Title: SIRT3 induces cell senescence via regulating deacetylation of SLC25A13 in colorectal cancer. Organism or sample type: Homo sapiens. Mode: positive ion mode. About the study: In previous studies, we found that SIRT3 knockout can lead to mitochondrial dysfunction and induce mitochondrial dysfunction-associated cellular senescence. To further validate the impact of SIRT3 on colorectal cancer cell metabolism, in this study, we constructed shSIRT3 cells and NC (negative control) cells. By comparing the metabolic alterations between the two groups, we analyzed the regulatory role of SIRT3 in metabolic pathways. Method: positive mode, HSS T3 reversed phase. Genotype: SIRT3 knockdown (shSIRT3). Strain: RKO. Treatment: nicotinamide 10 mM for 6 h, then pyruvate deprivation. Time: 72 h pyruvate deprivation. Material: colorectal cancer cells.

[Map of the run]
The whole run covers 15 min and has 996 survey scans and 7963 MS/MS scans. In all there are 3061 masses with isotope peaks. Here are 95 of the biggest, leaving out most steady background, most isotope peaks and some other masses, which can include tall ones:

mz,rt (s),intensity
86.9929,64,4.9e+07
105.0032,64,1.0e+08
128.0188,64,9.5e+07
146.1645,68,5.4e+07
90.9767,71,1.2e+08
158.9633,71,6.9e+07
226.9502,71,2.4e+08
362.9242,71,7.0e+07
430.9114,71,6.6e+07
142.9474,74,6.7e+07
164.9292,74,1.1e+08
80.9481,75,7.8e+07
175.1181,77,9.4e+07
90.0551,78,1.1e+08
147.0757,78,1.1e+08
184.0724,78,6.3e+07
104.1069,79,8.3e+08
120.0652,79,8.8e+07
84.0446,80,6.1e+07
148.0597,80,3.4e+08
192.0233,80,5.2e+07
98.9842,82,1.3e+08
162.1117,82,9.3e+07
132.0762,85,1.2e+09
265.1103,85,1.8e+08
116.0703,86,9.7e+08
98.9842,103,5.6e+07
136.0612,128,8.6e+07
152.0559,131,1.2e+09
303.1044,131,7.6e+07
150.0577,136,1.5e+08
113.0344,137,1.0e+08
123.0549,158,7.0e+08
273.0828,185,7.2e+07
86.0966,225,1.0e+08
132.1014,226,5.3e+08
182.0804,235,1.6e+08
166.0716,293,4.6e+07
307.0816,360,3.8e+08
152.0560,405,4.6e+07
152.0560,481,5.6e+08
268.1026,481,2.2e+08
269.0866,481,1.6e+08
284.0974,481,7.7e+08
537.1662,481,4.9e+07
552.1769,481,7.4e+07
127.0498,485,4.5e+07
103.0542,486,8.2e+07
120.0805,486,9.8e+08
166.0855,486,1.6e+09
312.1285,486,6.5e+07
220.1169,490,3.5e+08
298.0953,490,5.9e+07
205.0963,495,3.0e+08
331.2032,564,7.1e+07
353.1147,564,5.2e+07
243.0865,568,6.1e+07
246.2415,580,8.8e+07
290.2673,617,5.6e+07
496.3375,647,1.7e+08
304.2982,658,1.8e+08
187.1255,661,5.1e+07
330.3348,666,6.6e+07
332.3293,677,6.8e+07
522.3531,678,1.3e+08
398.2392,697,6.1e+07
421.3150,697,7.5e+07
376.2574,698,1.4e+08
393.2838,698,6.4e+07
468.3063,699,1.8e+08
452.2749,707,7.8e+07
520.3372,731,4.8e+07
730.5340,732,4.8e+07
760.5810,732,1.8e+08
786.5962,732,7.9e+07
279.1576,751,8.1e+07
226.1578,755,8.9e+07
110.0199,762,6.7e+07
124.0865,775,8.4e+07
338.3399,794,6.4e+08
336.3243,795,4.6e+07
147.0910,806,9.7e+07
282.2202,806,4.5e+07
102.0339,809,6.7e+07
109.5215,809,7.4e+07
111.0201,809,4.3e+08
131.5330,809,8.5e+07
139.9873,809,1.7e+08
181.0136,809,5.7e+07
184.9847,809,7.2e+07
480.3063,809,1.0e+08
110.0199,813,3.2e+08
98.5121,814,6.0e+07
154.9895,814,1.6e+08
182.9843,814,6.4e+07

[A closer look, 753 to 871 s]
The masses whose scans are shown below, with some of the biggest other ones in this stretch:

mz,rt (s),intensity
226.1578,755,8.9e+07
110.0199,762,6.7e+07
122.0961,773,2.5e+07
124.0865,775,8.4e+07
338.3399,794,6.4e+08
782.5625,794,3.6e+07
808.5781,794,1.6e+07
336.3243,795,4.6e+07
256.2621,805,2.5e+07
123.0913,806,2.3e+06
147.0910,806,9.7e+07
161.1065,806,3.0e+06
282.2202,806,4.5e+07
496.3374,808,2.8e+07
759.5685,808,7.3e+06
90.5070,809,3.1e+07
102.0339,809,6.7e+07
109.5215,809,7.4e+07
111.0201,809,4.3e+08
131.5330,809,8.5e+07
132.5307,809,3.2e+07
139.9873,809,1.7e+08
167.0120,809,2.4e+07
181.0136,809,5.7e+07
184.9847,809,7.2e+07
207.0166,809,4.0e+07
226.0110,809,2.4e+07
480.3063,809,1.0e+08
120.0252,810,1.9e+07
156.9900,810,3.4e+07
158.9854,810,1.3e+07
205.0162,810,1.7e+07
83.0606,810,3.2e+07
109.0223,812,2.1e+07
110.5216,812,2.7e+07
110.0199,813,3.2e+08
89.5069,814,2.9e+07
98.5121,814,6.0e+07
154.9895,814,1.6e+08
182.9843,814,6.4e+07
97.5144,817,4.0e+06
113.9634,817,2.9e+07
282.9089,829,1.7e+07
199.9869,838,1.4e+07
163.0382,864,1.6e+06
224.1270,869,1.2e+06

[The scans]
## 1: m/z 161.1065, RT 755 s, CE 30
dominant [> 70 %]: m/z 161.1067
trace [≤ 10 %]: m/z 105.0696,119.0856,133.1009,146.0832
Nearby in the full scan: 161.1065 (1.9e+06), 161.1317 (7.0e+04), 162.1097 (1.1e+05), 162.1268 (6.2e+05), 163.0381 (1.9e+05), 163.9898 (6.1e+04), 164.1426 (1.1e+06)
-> Ion C10H13N2+, likely [M+H]+ of C10H12N2; structure open. (p = 0.77).
Chance of each structure:
- 2-propan-2-yl-5H-benzimidazole, CC(C)C1=NC2=CCC=CC2=N1 as [M+H]+ 0.07
- 3-methyl-6-propan-2-ylpyrrolo[3,4-c]pyrrole, CC1=C2C=NC(C(C)C)=C2C=N1 as [M+H]+ 0.05
- Cc1ccc2c(C)[n+](C)ccn12 as [M]+ 0.03
- not listed 0.85
Peak formulas, by exact mass:
- 105.0696 C8H9+ (loss of C2H4N2)
- 119.0856 C9H11+ (loss of CH2N2)
- 146.0832 C9H10N2+•
- 161.1067 C10H13N2+ (precursor)

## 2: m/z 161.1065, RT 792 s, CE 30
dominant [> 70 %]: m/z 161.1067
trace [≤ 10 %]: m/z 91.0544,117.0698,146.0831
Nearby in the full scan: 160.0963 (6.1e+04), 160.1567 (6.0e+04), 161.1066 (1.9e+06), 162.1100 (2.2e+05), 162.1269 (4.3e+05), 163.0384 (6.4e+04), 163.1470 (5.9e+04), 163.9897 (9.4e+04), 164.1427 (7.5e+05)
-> Ion C10H13N2+, likely [M+H]+ of C10H12N2; structure open. (p = 0.75).
Peak formulas, by exact mass:
- 91.0544 C7H7+ (loss of C3H6N2)
- 117.0698 C9H9+ (loss of CH4N2)
- 146.0831 C9H10N2+•
- 161.1067 C10H13N2+ (precursor)

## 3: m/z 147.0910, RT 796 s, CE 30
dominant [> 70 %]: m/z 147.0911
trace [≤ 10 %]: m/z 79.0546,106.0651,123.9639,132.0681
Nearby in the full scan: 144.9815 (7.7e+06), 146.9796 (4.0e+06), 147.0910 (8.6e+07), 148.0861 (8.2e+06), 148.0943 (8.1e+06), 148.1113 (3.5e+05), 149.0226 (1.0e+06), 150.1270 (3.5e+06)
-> Ion formula C9H11N2+; adduct and structure open. (p = 1.00).
Peak formulas, by exact mass:
- 79.0546 C6H7+ (loss of C3H4N2)
- 106.0651 C7H8N+ (loss of C2H3N)
- 132.0681 C8H8N2+•
- 147.0911 C9H11N2+ (precursor)

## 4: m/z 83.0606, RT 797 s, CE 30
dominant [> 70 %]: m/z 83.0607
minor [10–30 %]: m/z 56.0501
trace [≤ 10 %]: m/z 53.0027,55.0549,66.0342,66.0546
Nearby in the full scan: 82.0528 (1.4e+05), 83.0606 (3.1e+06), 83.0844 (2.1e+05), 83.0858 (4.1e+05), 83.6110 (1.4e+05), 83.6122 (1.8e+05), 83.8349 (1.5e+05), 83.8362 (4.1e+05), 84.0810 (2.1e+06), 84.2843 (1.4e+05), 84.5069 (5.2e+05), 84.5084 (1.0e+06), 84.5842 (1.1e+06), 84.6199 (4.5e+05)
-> Ion C4H7N2+, likely [M+H]+ of C4H6N2; structure open. (p = 0.73).
Chance of each structure for C4H6N2 [M+H]+:
- Fomepizole, Cc1cn[nH]c1 0.23
- 4-methylimidazole, Cc1cnc[nH]1 0.06
- 1-Methylimidazole, Cn1ccnc1 0.05
- 2-Methylimidazole, Cc1ncc[nH]1 0.04
- not listed 0.62
Peak formulas, by exact mass:
- 56.0501 C3H6N+ (loss of HCN)
- 66.0342 C4H4N+ (loss of NH3)
- 83.0607 C4H7N2+ (precursor)

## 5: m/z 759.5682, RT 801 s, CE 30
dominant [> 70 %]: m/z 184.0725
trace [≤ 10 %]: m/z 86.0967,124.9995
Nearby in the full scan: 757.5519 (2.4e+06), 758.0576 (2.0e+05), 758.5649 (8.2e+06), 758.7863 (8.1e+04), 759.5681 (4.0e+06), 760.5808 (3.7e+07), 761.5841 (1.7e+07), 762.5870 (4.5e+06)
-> Probably PC 34:2, C42H80NO8P, as [M+H]+. What was isolated is the M+1 isotope of that ion. (p = 0.88)

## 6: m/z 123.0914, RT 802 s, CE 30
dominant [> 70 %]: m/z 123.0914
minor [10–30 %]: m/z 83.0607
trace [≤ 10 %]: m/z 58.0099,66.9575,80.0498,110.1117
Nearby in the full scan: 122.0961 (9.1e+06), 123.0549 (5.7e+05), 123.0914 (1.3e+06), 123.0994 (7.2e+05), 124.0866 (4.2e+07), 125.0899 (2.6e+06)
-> By mass alone: 83.0607 C4H7N2+, 80.0498 C5H6N+. Formula candidates: C7H11N2+, score 0.26. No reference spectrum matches. The spectrum may be mixed.

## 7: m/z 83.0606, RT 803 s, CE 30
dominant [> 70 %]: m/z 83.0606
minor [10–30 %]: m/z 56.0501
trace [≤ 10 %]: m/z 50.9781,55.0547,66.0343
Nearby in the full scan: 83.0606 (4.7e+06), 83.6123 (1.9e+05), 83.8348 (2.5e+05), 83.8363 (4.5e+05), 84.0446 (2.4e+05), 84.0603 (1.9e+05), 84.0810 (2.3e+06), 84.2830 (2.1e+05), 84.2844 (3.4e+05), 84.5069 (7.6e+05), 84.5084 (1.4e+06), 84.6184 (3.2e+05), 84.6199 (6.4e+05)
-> Ion C4H7N2+, likely [M+H]+ of C4H6N2; structure open. (p = 0.71).
Chance of each structure for C4H6N2 [M+H]+:
- Fomepizole, Cc1cn[nH]c1 0.23
- 4-methylimidazole, Cc1cnc[nH]1 0.06
- 1-Methylimidazole, Cn1ccnc1 0.05
- 2-Methylimidazole, Cc1ncc[nH]1 0.04
- not listed 0.62
Peak formulas, by exact mass:
- 56.0501 C3H6N+ (loss of HCN)
- 66.0343 C4H4N+ (loss of NH3)
- 83.0606 C4H7N2+ (precursor)

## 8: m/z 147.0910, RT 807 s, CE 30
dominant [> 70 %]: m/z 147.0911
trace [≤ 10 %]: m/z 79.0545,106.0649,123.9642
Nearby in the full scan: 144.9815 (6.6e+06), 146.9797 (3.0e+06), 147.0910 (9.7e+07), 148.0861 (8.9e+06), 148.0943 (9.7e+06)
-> Ion formula C9H11N2+; adduct and structure open. (p = 0.97).
Peak formulas, by exact mass:
- 79.0545 C6H7+ (loss of C3H4N2)
- 106.0649 C7H8N+ (loss of C2H3N)
- 147.0911 C9H11N2+ (precursor)

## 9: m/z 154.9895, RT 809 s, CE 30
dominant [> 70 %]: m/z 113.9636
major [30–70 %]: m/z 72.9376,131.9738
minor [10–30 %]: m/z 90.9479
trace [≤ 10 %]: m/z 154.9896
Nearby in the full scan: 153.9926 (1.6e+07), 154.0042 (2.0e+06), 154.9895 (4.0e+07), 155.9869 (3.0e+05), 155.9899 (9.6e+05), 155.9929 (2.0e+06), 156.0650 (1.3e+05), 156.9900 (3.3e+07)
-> Reads as inorganic or metal-containing ion. (p = 0.80)

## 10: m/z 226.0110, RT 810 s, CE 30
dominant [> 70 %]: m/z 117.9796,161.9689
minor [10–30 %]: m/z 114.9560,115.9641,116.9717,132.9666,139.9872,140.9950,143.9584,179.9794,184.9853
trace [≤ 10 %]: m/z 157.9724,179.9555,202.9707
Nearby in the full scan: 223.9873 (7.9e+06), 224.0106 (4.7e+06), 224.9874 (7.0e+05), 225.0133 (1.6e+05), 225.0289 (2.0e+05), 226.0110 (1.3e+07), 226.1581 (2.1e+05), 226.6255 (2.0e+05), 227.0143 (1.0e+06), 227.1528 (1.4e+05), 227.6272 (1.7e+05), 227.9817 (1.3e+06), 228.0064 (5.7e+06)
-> Reads as inorganic or metal-containing ion. (p = 0.80)

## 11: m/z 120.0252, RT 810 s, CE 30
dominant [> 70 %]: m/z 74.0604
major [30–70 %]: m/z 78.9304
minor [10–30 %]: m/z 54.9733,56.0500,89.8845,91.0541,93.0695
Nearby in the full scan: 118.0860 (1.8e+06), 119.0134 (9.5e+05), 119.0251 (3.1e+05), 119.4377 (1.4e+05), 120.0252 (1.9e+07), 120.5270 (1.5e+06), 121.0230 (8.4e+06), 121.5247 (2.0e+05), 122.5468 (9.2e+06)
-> No formula scored well. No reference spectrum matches.

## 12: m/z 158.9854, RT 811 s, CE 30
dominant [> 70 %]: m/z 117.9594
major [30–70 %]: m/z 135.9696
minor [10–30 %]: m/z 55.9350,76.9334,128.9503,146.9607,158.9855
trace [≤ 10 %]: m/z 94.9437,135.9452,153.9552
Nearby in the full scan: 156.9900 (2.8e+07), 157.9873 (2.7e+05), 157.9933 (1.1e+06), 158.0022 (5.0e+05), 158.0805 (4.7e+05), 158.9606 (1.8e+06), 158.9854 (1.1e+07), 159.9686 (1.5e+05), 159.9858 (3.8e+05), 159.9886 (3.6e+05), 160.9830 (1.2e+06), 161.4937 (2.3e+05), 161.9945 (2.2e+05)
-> Reads as inorganic or metal-containing ion. (p = 0.80)

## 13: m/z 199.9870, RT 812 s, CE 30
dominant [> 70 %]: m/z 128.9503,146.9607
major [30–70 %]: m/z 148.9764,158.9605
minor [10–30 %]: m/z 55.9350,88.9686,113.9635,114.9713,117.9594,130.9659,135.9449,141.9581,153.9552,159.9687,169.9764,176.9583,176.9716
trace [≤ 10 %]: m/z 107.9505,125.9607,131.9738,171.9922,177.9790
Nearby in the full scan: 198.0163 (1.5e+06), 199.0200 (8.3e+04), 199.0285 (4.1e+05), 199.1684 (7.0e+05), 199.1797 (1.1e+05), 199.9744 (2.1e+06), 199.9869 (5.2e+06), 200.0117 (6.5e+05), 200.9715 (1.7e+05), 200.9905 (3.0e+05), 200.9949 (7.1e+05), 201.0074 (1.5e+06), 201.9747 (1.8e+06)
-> Reads as inorganic or metal-containing ion. (p = 0.80)

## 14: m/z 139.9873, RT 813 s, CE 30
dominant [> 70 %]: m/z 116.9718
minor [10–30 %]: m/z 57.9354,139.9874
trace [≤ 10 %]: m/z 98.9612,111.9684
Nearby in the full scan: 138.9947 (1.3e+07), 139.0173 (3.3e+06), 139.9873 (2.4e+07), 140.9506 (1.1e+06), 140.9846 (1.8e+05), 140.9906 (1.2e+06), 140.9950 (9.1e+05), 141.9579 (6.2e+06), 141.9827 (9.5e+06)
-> Reads as inorganic or metal-containing ion. (p = 0.80)

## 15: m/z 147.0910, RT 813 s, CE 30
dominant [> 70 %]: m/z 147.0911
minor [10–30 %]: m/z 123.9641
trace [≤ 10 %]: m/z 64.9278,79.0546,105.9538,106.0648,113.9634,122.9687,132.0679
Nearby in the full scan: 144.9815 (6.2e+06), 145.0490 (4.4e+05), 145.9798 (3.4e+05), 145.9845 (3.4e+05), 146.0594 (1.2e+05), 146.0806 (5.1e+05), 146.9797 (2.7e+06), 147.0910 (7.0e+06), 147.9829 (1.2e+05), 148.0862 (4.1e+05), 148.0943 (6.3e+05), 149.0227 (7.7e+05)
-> Reads as inorganic or metal-containing ion. (p = 0.80)

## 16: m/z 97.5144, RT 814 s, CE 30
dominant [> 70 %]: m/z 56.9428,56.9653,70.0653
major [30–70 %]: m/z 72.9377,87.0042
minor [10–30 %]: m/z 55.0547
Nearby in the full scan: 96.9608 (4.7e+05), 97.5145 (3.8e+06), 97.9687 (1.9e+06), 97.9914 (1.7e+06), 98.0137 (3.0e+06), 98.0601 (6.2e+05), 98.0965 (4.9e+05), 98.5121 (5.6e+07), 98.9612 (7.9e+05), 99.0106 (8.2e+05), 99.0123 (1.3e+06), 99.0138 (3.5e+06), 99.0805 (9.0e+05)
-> No formula scored well. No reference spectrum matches. The spectrum may be mixed.

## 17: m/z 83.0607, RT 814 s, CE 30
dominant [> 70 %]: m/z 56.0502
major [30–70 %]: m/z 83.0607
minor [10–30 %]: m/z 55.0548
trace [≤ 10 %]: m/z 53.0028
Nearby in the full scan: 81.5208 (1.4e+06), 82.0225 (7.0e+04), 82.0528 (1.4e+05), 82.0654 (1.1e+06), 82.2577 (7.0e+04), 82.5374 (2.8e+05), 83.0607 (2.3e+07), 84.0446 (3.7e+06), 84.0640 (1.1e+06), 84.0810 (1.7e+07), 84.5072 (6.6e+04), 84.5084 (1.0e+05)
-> Ion C4H7N2+, likely [M+H]+ of C4H6N2; structure open. (p = 0.73).
Chance of each structure for C4H6N2 [M+H]+:
- Fomepizole, Cc1cn[nH]c1 0.23
- 4-methylimidazole, Cc1cnc[nH]1 0.06
- 1-Methylimidazole, Cn1ccnc1 0.05
- 2-Methylimidazole, Cc1ncc[nH]1 0.04
- not listed 0.62
Peak formulas, by exact mass:
- 56.0502 C3H6N+ (loss of HCN)
- 83.0607 C4H7N2+ (precursor)

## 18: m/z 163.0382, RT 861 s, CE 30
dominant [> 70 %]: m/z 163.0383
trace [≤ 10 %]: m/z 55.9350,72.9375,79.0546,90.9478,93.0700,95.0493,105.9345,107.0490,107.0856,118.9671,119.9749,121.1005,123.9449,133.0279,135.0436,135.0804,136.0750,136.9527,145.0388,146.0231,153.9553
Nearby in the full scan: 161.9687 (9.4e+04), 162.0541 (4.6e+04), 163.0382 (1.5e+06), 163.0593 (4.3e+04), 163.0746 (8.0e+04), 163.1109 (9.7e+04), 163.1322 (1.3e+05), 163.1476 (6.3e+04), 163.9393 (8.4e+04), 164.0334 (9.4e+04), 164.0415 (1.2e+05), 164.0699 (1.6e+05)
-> Ion formula C9H7O3+; adduct and structure open. (p = 0.94).
Peak formulas, by exact mass:
- 79.0546 C6H7+ (loss of C3O3)
- 107.0490 C7H7O+ (loss of C2O2)
- 133.0279 C8H5O2+ (loss of CH2O)
- 135.0436 C8H7O2+ (loss of CO)
- 163.0383 C9H7O3+ (precursor)

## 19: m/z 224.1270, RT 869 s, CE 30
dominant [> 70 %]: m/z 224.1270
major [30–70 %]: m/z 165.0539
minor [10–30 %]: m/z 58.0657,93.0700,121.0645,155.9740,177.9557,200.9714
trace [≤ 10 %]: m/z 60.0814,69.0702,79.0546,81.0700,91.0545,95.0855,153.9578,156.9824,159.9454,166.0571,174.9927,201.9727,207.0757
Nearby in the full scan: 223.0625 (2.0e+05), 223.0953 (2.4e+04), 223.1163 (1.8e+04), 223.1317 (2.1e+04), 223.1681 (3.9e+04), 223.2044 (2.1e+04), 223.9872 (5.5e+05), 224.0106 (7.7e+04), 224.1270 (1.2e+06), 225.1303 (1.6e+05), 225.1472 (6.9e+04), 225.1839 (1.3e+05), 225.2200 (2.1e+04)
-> Best ion formula, uncertain: C12H18NO3+. (p = 0.82).
Peak formulas, by exact mass:
- 58.0657 C3H8N+ (loss of C9H10O3)
- 60.0814 C3H10N+ (loss of C9H8O3)
- 69.0702 C5H9+ (loss of C7H9NO3)
- 79.0546 C6H7+ (loss of C6H11NO3)
- 81.0700 C6H9+ (loss of C6H9NO3)
- 91.0545 C7H7+ (loss of C5H11NO3)
- 93.0700 C7H9+ (loss of C5H9NO3)
- 95.0855 C7H11+ (loss of C5H7NO3)
- 121.0645 C8H9O+ (loss of C4H9NO2)
- 165.0539 C9H9O3+ (loss of C3H9N)
- 224.1270 C12H18NO3+ (precursor)

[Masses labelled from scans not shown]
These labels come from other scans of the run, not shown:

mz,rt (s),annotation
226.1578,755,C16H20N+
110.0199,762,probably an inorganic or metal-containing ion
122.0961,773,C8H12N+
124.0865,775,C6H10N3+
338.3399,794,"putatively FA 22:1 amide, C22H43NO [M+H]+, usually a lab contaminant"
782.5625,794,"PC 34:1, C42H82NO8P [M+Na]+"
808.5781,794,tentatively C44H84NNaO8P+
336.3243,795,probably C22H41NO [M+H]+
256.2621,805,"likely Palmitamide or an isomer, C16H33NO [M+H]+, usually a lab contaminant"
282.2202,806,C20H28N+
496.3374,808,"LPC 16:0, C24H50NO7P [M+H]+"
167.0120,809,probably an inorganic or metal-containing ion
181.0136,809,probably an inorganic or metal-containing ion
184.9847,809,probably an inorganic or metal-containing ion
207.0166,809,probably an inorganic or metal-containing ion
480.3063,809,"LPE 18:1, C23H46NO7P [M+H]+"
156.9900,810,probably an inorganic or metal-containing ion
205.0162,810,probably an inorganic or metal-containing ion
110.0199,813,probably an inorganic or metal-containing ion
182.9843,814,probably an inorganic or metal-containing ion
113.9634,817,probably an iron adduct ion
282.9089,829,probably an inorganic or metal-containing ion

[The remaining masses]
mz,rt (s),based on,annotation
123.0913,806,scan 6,not assigned
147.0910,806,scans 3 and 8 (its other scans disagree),C9H11N2+
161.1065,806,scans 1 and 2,probably C10H12N2 [M+H]+
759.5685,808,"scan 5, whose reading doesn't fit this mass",not assigned
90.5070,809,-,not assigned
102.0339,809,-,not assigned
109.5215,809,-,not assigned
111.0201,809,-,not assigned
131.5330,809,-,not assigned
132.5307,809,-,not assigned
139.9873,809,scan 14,probably an inorganic or metal-containing ion
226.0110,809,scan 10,probably an inorganic or metal-containing ion
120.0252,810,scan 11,not assigned
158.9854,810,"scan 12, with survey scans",probably an isotope peak of 156.9900
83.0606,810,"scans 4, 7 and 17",probably C4H6N2 [M+H]+
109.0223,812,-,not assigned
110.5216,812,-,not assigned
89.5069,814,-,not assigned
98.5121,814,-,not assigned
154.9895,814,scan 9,probably an inorganic or metal-containing ion
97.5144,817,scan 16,not assigned
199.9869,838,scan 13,probably an inorganic or metal-containing ion
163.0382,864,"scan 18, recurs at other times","C9H7O3+ (perhaps background, or a peak's tail)"
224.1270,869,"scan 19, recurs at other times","tentatively C12H18NO3+ (perhaps background, or a peak's tail)"